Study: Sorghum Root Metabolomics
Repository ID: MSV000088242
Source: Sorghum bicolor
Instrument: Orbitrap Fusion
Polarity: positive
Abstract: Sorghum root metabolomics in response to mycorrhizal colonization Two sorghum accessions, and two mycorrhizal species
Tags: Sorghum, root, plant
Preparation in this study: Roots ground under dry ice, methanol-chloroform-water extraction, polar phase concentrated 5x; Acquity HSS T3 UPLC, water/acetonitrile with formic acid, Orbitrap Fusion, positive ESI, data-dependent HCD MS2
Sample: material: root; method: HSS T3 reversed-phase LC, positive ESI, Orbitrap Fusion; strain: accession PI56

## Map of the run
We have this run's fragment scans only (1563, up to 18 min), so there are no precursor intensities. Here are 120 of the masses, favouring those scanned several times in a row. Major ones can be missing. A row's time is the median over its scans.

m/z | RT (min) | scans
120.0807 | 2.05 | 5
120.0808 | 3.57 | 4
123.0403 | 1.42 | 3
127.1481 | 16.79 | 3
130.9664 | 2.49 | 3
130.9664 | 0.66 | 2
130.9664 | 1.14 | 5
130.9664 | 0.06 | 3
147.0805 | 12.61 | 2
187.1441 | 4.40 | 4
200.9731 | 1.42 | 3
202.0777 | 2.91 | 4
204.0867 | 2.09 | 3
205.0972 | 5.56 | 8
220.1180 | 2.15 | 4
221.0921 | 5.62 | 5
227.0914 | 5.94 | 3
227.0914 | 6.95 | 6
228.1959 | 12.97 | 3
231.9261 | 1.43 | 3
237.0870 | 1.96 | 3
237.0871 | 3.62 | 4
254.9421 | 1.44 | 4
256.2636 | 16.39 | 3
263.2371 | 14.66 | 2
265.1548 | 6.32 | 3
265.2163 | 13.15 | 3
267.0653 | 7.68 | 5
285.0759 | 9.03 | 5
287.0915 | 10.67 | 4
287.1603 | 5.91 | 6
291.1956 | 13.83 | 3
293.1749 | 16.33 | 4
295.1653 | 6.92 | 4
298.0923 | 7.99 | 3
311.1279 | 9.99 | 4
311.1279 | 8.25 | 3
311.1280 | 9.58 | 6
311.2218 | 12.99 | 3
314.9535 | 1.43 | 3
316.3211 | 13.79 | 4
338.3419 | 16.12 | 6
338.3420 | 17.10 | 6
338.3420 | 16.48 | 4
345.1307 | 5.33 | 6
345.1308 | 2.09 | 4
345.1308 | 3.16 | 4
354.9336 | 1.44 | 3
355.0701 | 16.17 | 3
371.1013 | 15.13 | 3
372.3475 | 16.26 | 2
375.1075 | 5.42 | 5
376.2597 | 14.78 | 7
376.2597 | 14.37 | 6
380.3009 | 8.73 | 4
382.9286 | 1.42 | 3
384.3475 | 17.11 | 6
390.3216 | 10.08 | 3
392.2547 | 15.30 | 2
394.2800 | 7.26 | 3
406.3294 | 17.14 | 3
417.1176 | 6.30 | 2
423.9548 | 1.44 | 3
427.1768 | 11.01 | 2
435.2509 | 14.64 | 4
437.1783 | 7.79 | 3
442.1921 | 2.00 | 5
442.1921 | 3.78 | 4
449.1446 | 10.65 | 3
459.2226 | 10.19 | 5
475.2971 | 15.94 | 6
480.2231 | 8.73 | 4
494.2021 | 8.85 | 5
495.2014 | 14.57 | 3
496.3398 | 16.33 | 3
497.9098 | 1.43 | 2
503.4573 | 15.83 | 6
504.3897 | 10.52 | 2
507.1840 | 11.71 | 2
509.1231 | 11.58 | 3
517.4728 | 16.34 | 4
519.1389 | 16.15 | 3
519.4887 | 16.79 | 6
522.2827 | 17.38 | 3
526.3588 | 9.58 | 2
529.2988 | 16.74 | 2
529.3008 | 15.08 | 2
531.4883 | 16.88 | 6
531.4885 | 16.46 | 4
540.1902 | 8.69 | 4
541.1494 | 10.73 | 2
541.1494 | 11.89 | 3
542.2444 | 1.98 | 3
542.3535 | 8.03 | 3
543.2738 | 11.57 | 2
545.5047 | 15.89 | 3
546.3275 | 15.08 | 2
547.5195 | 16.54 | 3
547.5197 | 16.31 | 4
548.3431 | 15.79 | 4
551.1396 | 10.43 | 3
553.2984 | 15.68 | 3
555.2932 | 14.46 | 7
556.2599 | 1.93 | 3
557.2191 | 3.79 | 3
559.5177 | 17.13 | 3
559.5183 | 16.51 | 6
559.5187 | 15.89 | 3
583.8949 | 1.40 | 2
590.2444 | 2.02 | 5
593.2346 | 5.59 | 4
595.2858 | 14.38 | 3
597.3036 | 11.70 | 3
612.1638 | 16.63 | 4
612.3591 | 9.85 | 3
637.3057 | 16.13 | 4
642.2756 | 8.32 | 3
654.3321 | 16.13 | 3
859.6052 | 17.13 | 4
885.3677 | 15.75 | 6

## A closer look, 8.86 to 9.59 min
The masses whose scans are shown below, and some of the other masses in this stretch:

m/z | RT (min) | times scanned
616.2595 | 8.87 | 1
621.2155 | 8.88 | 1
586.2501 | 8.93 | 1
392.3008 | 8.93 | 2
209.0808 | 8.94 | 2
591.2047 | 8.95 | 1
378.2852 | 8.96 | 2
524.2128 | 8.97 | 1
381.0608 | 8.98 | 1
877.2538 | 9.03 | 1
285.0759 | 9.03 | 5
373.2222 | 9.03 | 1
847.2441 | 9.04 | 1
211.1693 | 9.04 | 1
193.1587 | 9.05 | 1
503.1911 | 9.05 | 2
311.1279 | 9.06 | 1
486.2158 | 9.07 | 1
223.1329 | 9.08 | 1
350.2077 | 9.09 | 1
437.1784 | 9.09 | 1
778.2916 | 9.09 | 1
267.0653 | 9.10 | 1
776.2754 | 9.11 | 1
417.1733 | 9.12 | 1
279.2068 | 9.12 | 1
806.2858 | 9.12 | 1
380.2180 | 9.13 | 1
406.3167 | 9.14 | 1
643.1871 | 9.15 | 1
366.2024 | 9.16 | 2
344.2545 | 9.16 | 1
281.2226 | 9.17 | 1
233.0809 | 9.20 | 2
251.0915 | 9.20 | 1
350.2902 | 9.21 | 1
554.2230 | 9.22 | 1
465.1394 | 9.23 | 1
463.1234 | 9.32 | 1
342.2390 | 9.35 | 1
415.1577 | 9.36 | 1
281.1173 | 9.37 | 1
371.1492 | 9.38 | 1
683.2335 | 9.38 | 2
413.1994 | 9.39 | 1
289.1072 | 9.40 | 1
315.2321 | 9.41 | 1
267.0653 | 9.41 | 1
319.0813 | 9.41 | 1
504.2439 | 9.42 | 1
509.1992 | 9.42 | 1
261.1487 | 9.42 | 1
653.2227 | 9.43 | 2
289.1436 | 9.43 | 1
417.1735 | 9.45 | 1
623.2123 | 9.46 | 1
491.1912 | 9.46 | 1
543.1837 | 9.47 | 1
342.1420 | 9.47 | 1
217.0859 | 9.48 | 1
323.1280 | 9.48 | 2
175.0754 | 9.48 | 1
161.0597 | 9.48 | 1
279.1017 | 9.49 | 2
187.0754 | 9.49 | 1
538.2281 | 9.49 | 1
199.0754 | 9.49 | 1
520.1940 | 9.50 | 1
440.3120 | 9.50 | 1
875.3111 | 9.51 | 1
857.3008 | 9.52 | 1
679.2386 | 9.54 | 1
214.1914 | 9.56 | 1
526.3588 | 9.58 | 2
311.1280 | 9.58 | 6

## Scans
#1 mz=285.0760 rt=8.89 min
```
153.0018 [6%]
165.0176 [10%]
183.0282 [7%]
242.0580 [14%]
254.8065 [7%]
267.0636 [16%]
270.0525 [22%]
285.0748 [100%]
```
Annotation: Ion formula C16H13O5+; adduct and structure open.

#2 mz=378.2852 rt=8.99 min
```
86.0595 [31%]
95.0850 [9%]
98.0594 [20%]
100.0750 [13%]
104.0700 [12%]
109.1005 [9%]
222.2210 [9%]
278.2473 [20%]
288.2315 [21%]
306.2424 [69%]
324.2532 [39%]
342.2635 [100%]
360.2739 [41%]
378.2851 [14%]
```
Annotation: C19H40NO6+; most likely C19H39NO6 as [M+H]+. No structure assigned. Estimated probability 0.97.
Peaks: 378.2851 = C19H40NO6+ precursor; 360.2739 = C19H38NO5+; 306.2424 = C19H32NO2+; 288.2315 = C19H30NO+; 278.2473 = C18H32NO+; 109.1005 = C8H13+; 104.0700 = C4H10NO2+; 100.0750 = C5H10NO+; 98.0594 = C5H8NO+; 95.0850 = C7H11+; 86.0595 = C4H8NO+
Structure candidates for C19H39NO6 [M+H]+, most likely first: 6% OCCCCC(O)CCCCCCCCC(O)C1NC(CO)C(O)C1O (in silico); 4% OCCCC(O)CCCCCCCCCC(O)C1NC(CO)C(O)C1O (in silico); 90% none of these

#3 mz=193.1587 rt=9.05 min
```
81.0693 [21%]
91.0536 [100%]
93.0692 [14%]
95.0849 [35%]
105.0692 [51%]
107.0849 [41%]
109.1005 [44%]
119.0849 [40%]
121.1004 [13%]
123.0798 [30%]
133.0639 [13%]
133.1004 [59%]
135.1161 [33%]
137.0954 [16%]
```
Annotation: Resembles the [M+H-2H2O]+ spectrum of Dihydrojasmonic Acid (CCCCCC1C(=O)CCC1CC(=O)O, m/z 177.1274); the precursor differs by +CH4. That gives C13H21O+. The link is tentative.
Peaks: 137.0954 = C9H13O+; 135.1161 = C10H15+; 133.1004 = C10H13+; 123.0798 = C8H11O+; 121.1004 = C9H13+; 119.0849 = C9H11+; 109.1005 = C8H13+; 107.0849 = C8H11+; 105.0692 = C8H9+; 95.0849 = C7H11+; 93.0692 = C7H9+; 91.0536 = C7H7+; 81.0693 = C6H9+

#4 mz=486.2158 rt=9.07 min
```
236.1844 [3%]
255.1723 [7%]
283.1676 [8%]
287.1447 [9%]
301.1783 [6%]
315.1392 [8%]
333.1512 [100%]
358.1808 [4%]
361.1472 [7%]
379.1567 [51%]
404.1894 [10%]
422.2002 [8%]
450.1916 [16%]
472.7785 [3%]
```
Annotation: Tentative composition C23H36NO8S+. Estimated probability 0.51.
Peaks: 450.1916 = C23H32NO6S+; 379.1567 = C20H27O5S+; 333.1512 = C19H25O3S+; 301.1783 = C19H25O3+; 287.1447 = C18H23OS+; 283.1676 = C19H23O2+; 255.1723 = C18H23O+

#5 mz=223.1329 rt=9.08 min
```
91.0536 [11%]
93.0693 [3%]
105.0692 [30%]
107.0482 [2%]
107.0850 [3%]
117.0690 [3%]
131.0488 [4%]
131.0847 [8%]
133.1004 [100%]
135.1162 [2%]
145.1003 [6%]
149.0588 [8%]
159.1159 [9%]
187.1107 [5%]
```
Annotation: Ion formula C13H19O3+; adduct and structure open. Estimated probability 1.00.
Peaks: 187.1107 = C13H15O+; 159.1159 = C12H15+; 149.0588 = C9H9O2+; 145.1003 = C11H13+; 133.1004 = C10H13+; 131.0847 = C10H11+; 105.0692 = C8H9+; 91.0536 = C7H7+

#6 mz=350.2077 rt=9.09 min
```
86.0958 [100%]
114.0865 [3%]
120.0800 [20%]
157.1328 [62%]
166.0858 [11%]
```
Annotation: Likely Ile-Ala-Phe, CCC(C)C(N)C(=O)NC(C)C(=O)NC(Cc1ccccc1)C(=O)O or a close isomer (C18H27N3O4, [M+H]+). Estimated probability 0.71. Class: Polypeptides.
Peaks: 166.0858 = C9H12NO2+; 157.1328 = C8H17N2O+; 120.0800 = C8H10N+; 86.0958 = C5H12N+

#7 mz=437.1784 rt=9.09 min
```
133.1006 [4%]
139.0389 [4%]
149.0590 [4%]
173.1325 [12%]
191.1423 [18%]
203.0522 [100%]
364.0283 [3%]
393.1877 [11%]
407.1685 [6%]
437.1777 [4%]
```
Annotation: C20H30NaO9+; most likely C20H30O9 as [M+Na]+. No structure assigned. Estimated probability 0.84.
Peaks: 437.1777 = C20H30NaO9+ precursor; 393.1877 = C19H30NaO7+; 203.0522 = C6H12NaO6+; 191.1423 = C13H19O+; 173.1325 = C13H17+

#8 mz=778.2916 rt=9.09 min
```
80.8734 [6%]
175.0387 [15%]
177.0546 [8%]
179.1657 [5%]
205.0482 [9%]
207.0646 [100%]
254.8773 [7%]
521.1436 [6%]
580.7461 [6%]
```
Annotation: C37H48NO17+; most likely C37H44O17 as [M+NH4]+. No structure assigned. Estimated probability 0.92.
Peaks: 207.0646 = C11H11O4+; 205.0482 = C11H9O4+; 177.0546 = C10H9O3+; 175.0387 = C10H7O3+

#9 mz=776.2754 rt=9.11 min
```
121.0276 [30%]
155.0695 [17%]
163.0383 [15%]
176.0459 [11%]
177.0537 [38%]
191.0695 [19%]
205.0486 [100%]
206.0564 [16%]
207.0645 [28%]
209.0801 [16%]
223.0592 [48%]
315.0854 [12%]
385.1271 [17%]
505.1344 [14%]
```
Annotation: C37H46NO17+; most likely C37H42O17 as [M+NH4]+. No structure assigned. Estimated probability 0.93.
Peaks: 505.1344 = C27H23NO9+•; 385.1271 = C21H21O7+; 315.0854 = C17H15O6+; 223.0592 = C11H11O5+; 209.0801 = C11H13O4+; 207.0645 = C11H11O4+; 206.0564 = C11H10O4+•; 205.0486 = C11H9O4+; 191.0695 = C11H11O3+; 177.0537 = C10H9O3+; 176.0459 = C10H8O3+•; 163.0383 = C9H7O3+; 155.0695 = C8H11O3+; 121.0276 = C7H5O2+

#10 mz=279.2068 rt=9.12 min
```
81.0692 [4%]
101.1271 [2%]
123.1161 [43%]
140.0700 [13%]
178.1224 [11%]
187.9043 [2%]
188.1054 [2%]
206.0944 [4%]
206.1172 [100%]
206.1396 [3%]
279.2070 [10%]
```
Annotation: C16H27N2O2+; most likely C16H26N2O2 as [M+H]+. No structure assigned. Estimated probability 0.87.
Peaks: 279.2070 = C16H27N2O2+ precursor; 206.1172 = C12H16NO2+; 178.1224 = C11H16NO+; 140.0700 = C7H10NO2+; 123.1161 = C9H15+; 81.0692 = C6H9+

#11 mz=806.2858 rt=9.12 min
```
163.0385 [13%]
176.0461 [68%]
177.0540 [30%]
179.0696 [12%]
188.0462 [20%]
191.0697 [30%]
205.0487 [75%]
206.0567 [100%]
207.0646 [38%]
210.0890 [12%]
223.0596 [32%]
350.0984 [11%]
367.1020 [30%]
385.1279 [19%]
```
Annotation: Tentative composition C38H48NO18+. Estimated probability 0.81.
Peaks: 350.0984 = C17H18O8+•; 223.0596 = C11H11O5+; 207.0646 = C11H11O4+; 206.0567 = C11H10O4+•; 205.0487 = C11H9O4+; 191.0697 = C11H11O3+; 188.0462 = C11H8O3+•; 179.0696 = C10H11O3+; 177.0540 = C10H9O3+; 176.0461 = C10H8O3+•; 163.0385 = C9H7O3+

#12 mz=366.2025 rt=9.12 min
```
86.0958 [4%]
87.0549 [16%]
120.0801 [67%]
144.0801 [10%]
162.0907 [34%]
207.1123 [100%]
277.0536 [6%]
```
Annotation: C18H28N3O5+; most likely C18H27N3O5 as [M+H]+. No structure assigned. Estimated probability 0.99.
Peaks: 207.1123 = C11H15N2O2+; 162.0907 = C10H12NO+; 144.0801 = C10H10N+; 120.0801 = C8H10N+; 87.0549 = C3H7N2O+; 86.0958 = C5H12N+
Structure candidates for C18H27N3O5 [M+H]+, most likely first: 23% Ser-Phe-Leu, CC(C)CC(NC(=O)C(Cc1ccccc1)NC(=O)C(N)CO)C(=O)O; 15% Ser-Phe-Ile, CCC(C)C(NC(=O)C(Cc1ccccc1)NC(=O)C(N)CO)C(=O)O; 62% none of these

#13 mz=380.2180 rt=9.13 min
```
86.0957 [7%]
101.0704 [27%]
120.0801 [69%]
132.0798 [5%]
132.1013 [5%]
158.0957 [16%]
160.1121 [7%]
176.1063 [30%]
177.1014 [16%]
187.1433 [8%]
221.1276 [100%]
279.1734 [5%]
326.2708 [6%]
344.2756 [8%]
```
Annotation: C19H30N3O5+; most likely C19H29N3O5 as [M+H]+. No structure assigned. Estimated probability 0.94. Class: Polypeptides.
Peaks: 221.1276 = C12H17N2O2+; 187.1433 = C9H19N2O2+; 177.1014 = C10H13N2O+; 176.1063 = C11H14NO+; 160.1121 = C11H14N+; 158.0957 = C11H12N+; 132.1013 = C6H14NO2+; 132.0798 = C9H10N+; 120.0801 = C8H10N+; 101.0704 = C4H9N2O+; 86.0957 = C5H12N+
Structure candidates for C19H29N3O5 [M+H]+, most likely first: 16% Thr-Phe-Ile, CCC(C)C(NC(=O)C(Cc1ccccc1)NC(=O)C(N)C(C)O)C(=O)O; 5% Thr-Phe-Leu, CC(C)CC(NC(=O)C(Cc1ccccc1)NC(=O)C(N)C(C)O)C(=O)O; 79% none of these

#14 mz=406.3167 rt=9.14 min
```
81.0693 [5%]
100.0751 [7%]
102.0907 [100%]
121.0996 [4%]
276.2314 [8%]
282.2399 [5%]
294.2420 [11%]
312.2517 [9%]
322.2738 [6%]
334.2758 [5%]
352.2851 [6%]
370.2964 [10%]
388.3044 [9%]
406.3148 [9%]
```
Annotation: C21H44NO6+; most likely C21H43NO6 as [M+H]+. No structure assigned. Estimated probability 0.84. Class: Fatty Acyls.
Peaks: 406.3148 = C21H44NO6+ precursor; 388.3044 = C21H42NO5+; 312.2517 = C18H34NO3+; 294.2420 = C18H32NO2+; 276.2314 = C18H30NO+; 102.0907 = C5H12NO+; 100.0751 = C5H10NO+; 81.0693 = C6H9+

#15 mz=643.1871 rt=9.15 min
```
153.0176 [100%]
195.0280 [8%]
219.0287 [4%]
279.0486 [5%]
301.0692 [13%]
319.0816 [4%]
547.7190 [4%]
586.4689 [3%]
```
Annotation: C28H35O17+; most likely C28H34O17 as [M+H]+. No structure assigned. Estimated probability 0.84.
Peaks: 301.0692 = C16H13O6+; 279.0486 = C13H11O7+; 219.0287 = C11H7O5+; 195.0280 = C9H7O5+; 153.0176 = C7H5O4+

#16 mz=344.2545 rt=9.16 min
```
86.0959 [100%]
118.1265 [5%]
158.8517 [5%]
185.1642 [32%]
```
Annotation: Ion formula C17H34N3O4+; adduct and structure open. Estimated probability 0.93.
Peaks: 185.1642 = C10H21N2O+; 86.0959 = C5H12N+
Structure candidates for C17H33N3O4 [M+H]+, most likely first: 6% Ile-Val-Ile, CCC(C)C(N)C(=O)NC(C(=O)NC(C(=O)O)C(C)CC)C(C)C; 5% Ile-Ile-Val, CCC(C)C(N)C(=O)NC(C(=O)NC(C(=O)O)C(C)C)C(C)CC; 5% Leu-Val-Ile, CCC(C)C(NC(=O)C(NC(=O)C(N)CC(C)C)C(C)C)C(=O)O; 84% none of these

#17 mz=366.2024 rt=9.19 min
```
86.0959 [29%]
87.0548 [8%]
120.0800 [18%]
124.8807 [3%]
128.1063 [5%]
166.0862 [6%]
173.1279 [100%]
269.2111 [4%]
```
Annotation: [M+H]+ of C18H27N3O5; a weak lead is Ser-Leu-Phe, CC(C)CC(NC(=O)C(N)CO)C(=O)NC(Cc1ccccc1)C(=O)O or something close to it. Estimated probability 0.53.
Peaks: 173.1279 = C8H17N2O2+; 166.0862 = C9H12NO2+; 128.1063 = C7H14NO+; 120.0800 = C8H10N+; 87.0548 = C3H7N2O+; 86.0959 = C5H12N+
Structure candidates for C18H27N3O5 [M+H]+, most likely first: 26% Ser-Leu-Phe, CC(C)CC(NC(=O)C(N)CO)C(=O)NC(Cc1ccccc1)C(=O)O; 7% Ser-Ile-Phe, CCC(C)C(NC(=O)C(N)CO)C(=O)NC(Cc1ccccc1)C(=O)O; 67% none of these

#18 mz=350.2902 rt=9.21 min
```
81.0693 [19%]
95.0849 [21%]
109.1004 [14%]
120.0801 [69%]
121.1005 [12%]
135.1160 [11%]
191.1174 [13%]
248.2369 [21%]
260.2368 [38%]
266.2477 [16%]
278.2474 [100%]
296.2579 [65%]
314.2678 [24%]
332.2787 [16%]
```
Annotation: C18H40NO5+; most likely C18H39NO5 as [M+H]+. No structure assigned. Estimated probability 0.85.
Peaks: 332.2787 = C18H38NO4+; 314.2678 = C18H36NO3+; 296.2579 = C18H34NO2+; 278.2474 = C18H32NO+; 266.2477 = C17H32NO+; 260.2368 = C18H30N+; 248.2369 = C17H30N+; 135.1160 = C10H15+; 121.1005 = C9H13+; 120.0801 = C8H10N+; 109.1004 = C8H13+; 95.0849 = C7H11+; 81.0693 = C6H9+

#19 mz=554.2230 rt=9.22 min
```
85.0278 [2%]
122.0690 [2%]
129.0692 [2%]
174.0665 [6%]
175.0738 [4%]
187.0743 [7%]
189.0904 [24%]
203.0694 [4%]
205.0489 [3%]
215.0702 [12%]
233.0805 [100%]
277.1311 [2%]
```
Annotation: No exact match. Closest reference: Isolariciresinol 9'-O-glucoside, COc1cc(C2c3cc(O)c(OC)cc3CC(CO)C2COC2OC(CO)C(O)C(O)C2O)ccc1O ([M+NH4]+ 540.2439), shifted by +13.9793 (+O -H2). Ion C26H36NO12+, neutral C26H32O12. Likely change: CH2 oxidized to a carbonyl. The formula is firmer than the structure.
Peaks: 233.0805 = C13H13O4+; 215.0702 = C13H11O3+; 203.0694 = C12H11O3+; 189.0904 = C12H13O2+; 187.0743 = C12H11O2+; 175.0738 = C11H11O2+; 129.0692 = C10H9+

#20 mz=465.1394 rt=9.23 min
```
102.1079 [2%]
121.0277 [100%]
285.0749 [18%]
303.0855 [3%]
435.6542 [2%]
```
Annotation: Ion formula C22H25O11+; adduct and structure open. Estimated probability 0.97.
Peaks: 285.0749 = C16H13O5+; 121.0277 = C7H5O2+

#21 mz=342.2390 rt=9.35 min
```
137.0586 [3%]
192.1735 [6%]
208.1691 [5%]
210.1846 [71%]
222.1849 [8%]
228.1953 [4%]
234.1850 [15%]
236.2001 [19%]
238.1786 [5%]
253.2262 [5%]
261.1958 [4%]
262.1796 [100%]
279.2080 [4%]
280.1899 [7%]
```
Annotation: Formula candidates: C17H32N3O4+ 0.57. If right, neutral C17H31N3O4, [M+H]+. Assuming C17H32N3O4+: assigned ions: 280.1899 C16H26NO3+, 262.1796 C16H24NO2+, 261.1958 C16H25N2O+, 253.2262 C15H29N2O+, 238.1786 C14H24NO2+, 236.2001 C15H26NO+, 234.1850 C15H24NO+, 228.1953 C13H26NO2+, 222.1849 C14H24NO+, 210.1846 C13H24NO+, 208.1691 C13H22NO+, 192.1735 C13H22N+. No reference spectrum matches.

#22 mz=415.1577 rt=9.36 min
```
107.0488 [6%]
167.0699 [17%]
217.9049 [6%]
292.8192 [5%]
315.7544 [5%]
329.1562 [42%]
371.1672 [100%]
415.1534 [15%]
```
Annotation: C17H28NaO10+; most likely C17H28O10 as [M+Na]+. No structure assigned. Estimated probability 0.96.
Peaks: 415.1534 = C17H28NaO10+ precursor; 371.1672 = C16H28NaO8+; 329.1562 = C14H26NaO7+; 167.0699 = C9H11O3+; 107.0488 = C7H7O+

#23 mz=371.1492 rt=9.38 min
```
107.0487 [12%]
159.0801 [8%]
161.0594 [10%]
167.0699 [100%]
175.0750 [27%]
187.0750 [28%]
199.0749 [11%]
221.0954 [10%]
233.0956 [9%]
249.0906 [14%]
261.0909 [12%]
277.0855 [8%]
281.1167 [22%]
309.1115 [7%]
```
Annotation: Tentative composition C21H23O6+. Estimated probability 0.88.
Peaks: 309.1115 = C19H17O4+; 281.1167 = C18H17O3+; 277.0855 = C18H13O3+; 261.0909 = C18H13O2+; 249.0906 = C17H13O2+; 233.0956 = C17H13O+; 221.0954 = C16H13O+; 199.0749 = C13H11O2+; 187.0750 = C12H11O2+; 175.0750 = C11H11O2+; 167.0699 = C9H11O3+; 161.0594 = C10H9O2+; 159.0801 = C11H11O+; 107.0487 = C7H7O+

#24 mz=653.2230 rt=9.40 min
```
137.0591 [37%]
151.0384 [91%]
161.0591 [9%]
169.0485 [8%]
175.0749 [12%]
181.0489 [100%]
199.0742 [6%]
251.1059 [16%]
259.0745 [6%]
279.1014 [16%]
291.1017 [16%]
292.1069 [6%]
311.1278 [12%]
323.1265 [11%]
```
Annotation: Tentative composition C34H37O13+. Estimated probability 0.90.
Peaks: 323.1265 = C20H19O4+; 279.1014 = C18H15O3+; 259.0745 = C18H11O2+; 251.1059 = C17H15O2+; 199.0742 = C13H11O2+; 181.0489 = C9H9O4+; 175.0749 = C11H11O2+; 169.0485 = C8H9O4+; 161.0591 = C10H9O2+; 151.0384 = C8H7O3+; 137.0591 = C8H9O2+

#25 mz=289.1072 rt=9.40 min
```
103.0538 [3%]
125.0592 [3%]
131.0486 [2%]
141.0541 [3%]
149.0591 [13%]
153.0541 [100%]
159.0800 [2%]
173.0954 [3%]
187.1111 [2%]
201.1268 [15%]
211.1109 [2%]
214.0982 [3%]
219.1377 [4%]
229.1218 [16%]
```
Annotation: [M+H]+ of C16H16O5; a weak lead is Loureirin D, COc1cc(O)cc(O)c1CCC(=O)c1ccc(O)cc1 or something close to it. Estimated probability 0.63.
Peaks: 201.1268 = C14H17O+; 153.0541 = C8H9O3+; 149.0591 = C9H9O2+

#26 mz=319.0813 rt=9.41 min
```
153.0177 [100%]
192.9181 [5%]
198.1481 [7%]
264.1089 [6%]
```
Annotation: C16H15O7+; most likely C16H14O7 as [M+H]+. No structure assigned. Estimated probability 0.71.
Peaks: 153.0177 = C7H5O4+

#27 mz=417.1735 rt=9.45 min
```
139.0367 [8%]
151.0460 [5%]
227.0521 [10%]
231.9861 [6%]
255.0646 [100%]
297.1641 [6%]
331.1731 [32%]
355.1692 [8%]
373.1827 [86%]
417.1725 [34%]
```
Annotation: C17H30NaO10+; most likely C17H30O10 as [M+Na]+. No structure assigned. Estimated probability 0.95. Class: Fatty Acyls.
Peaks: 417.1725 = C17H30NaO10+ precursor; 373.1827 = C16H30NaO8+; 331.1731 = C16H27O7+; 227.0521 = C8H12NaO6+; 139.0367 = C5H8NaO3+

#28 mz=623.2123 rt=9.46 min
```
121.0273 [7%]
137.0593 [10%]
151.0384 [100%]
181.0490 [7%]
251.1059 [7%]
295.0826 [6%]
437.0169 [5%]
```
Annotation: Tentative composition C33H35O12+. A better scan would help confirm this. Estimated probability 0.72.
Peaks: 251.1059 = C17H15O2+; 181.0490 = C9H9O4+; 151.0384 = C8H7O3+; 137.0593 = C8H9O2+; 121.0273 = C7H5O2+

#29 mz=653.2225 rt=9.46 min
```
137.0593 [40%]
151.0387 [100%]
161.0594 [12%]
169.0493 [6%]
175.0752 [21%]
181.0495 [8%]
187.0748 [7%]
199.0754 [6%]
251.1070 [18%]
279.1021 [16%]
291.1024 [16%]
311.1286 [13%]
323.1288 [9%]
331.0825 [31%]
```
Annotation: Tentative composition C34H37O13+. Estimated probability 0.90.
Peaks: 199.0754 = C13H11O2+; 187.0748 = C12H11O2+; 181.0495 = C9H9O4+; 175.0752 = C11H11O2+; 169.0493 = C8H9O4+; 161.0594 = C10H9O2+; 151.0387 = C8H7O3+; 137.0593 = C8H9O2+

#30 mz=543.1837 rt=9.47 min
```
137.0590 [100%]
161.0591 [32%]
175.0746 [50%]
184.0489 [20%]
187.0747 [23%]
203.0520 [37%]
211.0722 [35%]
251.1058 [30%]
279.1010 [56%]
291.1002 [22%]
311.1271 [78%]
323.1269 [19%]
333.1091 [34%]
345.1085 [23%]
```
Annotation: [M+Na]+ of C26H32O11; a weak lead is COc1cc(C2Oc3c(OC)cc(C=CCOC4OC(CO)C(O)C(O)C4O)cc3C2CO)ccc1O or something close to it. Estimated probability 0.52. Class: 2-arylbenzofuran flavonoids.
Peaks: 345.1085 = C20H18NaO4+; 333.1091 = C19H18NaO4+; 323.1269 = C20H19O4+; 311.1271 = C19H19O4+; 291.1002 = C19H15O3+; 279.1010 = C18H15O3+; 251.1058 = C17H15O2+; 211.0722 = C12H12NaO2+; 203.0520 = C6H12NaO6+; 187.0747 = C12H11O2+; 184.0489 = C10H9NaO2+•; 175.0746 = C11H11O2+; 161.0591 = C10H9O2+; 137.0590 = C8H9O2+
Structure candidates for C26H32O11 [M+Na]+, most likely first: 35% COc1cc(C2Oc3c(OC)cc(C=CCOC4OC(CO)C(O)C(O)C4O)cc3C2CO)ccc1O; 8% Dehydrodiconiferyl alcohol 4-O-beta-D-glucopyranoside, COc1cc(C2Oc3c(OC)cc(C=CCO)cc3C2CO)ccc1OC1OC(CO)C(O)C(O)C1O; 57% none of these

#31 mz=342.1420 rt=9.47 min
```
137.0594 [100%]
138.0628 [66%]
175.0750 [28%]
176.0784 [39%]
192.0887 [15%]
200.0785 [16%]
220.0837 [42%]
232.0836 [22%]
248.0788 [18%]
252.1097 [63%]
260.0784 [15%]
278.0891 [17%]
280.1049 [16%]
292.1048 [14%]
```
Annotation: Ion formula C20H21O5+; adduct and structure open. What was isolated is the M+1 isotope of that ion.

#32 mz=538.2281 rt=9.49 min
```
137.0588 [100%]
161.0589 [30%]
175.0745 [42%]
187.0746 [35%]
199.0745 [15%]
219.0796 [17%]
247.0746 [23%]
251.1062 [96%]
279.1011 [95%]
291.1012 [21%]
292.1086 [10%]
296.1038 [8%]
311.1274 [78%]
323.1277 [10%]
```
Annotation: Elutes with scan 30, and the two masses fit one molecule, C26H32O11, as [M+Na]+ there and [M+NH4]+ here. From this scan alone: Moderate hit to Dehydrodiconiferyl alcohol 4-O-beta-D-glucopyranoside, C1(O)C(O)C(CO)OC(Oc2ccc(C3Oc4c(OC)cc(C=CCO)cc4C3CO)cc2OC)C1O; C26H32O11 as [M+NH4]+. The formula is firmer than the structure.
Peaks: 311.1274 = C19H19O4+; 292.1086 = C19H16O3+•; 291.1012 = C19H15O3+; 279.1011 = C18H15O3+; 251.1062 = C17H15O2+; 247.0746 = C17H11O2+; 219.0796 = C16H11O+; 199.0745 = C13H11O2+; 187.0746 = C12H11O2+; 175.0745 = C11H11O2+; 161.0589 = C10H9O2+; 137.0588 = C8H9O2+

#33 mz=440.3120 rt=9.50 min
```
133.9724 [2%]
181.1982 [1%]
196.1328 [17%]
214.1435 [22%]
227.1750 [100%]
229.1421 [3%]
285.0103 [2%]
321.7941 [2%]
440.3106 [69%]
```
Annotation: Formula candidates: C23H42N3O5+ 0.87. If right, neutral C23H41N3O5, [M+H]+. Assuming C23H42N3O5+: assigned product ions: 227.1750 C12H23N2O2+, 214.1435 C11H20NO3+, 196.1328 C11H18NO2+. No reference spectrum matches.

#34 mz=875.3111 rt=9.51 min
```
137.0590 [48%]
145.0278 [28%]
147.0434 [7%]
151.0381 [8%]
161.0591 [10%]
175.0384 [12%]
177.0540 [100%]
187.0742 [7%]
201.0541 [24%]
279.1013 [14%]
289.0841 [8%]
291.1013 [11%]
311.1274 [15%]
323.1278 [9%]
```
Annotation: By mass alone: 151.0381 C8H7O3+, 137.0590 C8H9O2+. No confident formula. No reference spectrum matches.

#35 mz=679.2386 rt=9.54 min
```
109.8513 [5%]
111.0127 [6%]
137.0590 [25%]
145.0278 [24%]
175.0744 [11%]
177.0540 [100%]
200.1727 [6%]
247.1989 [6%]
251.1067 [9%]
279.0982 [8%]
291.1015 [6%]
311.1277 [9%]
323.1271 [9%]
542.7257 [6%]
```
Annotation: Ion formula C36H39O13+; adduct and structure open. Estimated probability 0.98.
Peaks: 323.1271 = C20H19O4+; 177.0540 = C10H9O3+; 175.0744 = C11H11O2+; 145.0278 = C9H5O2+; 137.0590 = C8H9O2+

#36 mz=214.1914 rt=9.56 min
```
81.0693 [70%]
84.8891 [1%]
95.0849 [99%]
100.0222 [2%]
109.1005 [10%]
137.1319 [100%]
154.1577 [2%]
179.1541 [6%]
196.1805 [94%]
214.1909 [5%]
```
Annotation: C11H24N3O+; most likely C11H23N3O as [M+H]+. No structure assigned. Estimated probability 0.88.
Peaks: 214.1909 = C11H24N3O+ precursor; 196.1805 = C11H22N3+; 179.1541 = C11H19N2+; 137.1319 = C10H17+; 109.1005 = C8H13+; 95.0849 = C7H11+; 81.0693 = C6H9+
Structure candidates for C11H23N3O [M+H]+, most likely first: 8% CCCCC(O)CC=CCCNC(=N)N (in silico); 3% NC(N)=NCCCC(O)C1CCCCC1 (in silico); 89% none of these

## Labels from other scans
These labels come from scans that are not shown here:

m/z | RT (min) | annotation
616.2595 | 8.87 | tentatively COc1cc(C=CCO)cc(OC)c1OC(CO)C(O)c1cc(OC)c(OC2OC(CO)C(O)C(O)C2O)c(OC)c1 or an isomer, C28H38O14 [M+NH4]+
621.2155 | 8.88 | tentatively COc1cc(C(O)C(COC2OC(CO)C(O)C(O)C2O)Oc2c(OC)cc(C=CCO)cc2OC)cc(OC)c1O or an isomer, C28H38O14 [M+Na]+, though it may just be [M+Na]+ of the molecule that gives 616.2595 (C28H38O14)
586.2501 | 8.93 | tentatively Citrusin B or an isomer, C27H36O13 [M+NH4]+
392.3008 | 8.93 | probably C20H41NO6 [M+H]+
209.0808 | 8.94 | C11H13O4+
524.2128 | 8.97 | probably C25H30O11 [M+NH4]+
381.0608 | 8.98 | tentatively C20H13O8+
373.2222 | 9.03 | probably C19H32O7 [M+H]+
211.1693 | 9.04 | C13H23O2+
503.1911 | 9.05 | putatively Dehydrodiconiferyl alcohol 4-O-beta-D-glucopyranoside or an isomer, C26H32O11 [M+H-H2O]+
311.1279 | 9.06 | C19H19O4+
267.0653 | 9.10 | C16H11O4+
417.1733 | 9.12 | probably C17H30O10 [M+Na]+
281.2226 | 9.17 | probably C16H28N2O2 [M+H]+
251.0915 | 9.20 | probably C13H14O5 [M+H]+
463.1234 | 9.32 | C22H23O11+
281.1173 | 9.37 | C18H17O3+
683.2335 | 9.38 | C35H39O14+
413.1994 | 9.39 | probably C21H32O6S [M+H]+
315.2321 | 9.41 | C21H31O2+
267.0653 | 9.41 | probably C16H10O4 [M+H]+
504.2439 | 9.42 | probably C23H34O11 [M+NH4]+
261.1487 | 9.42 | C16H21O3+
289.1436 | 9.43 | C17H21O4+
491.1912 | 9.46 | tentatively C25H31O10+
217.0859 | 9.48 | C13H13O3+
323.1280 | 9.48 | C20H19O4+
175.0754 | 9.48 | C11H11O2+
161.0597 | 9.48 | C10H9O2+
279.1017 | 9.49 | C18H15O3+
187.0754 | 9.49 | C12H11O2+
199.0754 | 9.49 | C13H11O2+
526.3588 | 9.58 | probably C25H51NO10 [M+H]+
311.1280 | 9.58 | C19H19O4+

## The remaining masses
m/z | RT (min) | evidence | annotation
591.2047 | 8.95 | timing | probably [M+Na]+ of the molecule that gives 586.2501 (tentatively Citrusin B or an isomer)
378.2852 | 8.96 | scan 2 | probably C19H39NO6 [M+H]+
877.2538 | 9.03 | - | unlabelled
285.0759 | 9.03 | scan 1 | probably C16H13O5+
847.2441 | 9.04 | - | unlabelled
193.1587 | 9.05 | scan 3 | C13H21O+
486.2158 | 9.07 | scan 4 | tentatively C23H36NO8S+
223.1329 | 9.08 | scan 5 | C13H19O3+
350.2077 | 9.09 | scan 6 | likely Ile-Ala-Phe or an isomer, C18H27N3O4 [M+H]+
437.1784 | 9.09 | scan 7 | probably C20H30O9 [M+Na]+
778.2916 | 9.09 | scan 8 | probably C37H44O17 [M+NH4]+
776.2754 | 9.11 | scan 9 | probably C37H42O17 [M+NH4]+
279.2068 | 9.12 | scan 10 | probably C16H26N2O2 [M+H]+
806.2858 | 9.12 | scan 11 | tentatively C38H48NO18+
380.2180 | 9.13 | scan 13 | probably C19H29N3O5 [M+H]+
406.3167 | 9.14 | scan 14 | probably C21H43NO6 [M+H]+
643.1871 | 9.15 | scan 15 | probably C28H34O17 [M+H]+
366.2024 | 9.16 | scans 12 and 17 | tentatively Ser-Leu-Phe or an isomer, C18H27N3O5 [M+H]+
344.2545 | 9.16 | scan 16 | C17H34N3O4+
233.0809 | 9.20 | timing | probably [M+H-H2O]+ of the molecule that gives 251.0915 (C13H14O5)
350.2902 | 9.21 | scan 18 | probably C18H39NO5 [M+H]+
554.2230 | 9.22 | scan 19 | probably C26H32O12 [M+NH4]+
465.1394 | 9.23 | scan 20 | C22H25O11+
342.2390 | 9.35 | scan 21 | unlabelled
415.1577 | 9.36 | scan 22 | probably C17H28O10 [M+Na]+
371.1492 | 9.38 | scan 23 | tentatively C21H23O6+
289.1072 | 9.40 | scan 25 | tentatively Loureirin D or an isomer, C16H16O5 [M+H]+
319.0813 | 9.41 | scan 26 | probably C16H14O7 [M+H]+
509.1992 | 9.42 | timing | probably [M+Na]+ of the molecule that gives 504.2439 (C23H34O11)
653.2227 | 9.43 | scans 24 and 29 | tentatively C34H37O13+
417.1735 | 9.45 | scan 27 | probably C17H30O10 [M+Na]+
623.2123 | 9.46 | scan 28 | tentatively C33H35O12+
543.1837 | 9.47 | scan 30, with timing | tentatively COc1cc(C2Oc3c(OC)cc(C=CCOC4OC(CO)C(O)C(O)C4O)cc3C2CO)ccc1O or an isomer, C26H32O11 [M+Na]+, though it may just be [M+Na]+ of the molecule that gives 538.2281 (C26H32O11)
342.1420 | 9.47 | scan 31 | perhaps an isotope peak of C20H21O5+
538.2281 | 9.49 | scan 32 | tentatively Dehydrodiconiferyl alcohol 4-O-beta-D-glucopyranoside or an isomer, C26H32O11 [M+NH4]+
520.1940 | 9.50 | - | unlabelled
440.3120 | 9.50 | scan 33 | unlabelled
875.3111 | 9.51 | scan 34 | unlabelled
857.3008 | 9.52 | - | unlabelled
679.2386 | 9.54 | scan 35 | C36H39O13+
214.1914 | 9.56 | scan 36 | probably C11H23N3O [M+H]+

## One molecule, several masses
- At 8.93 min, 2 masses probably come from one molecule, tentatively Citrusin B or an isomer (C27H36O13): 586.2501 [M+NH4]+ and 591.2047 [M+Na]+.
- At 9.20 min, 2 masses probably come from one molecule, C13H14O5: 251.0915 [M+H]+ and 233.0809 [M+H-H2O]+.
- At 9.42 min, 2 masses probably come from one molecule, C23H34O11: 504.2439 [M+NH4]+ and 509.1992 [M+Na]+.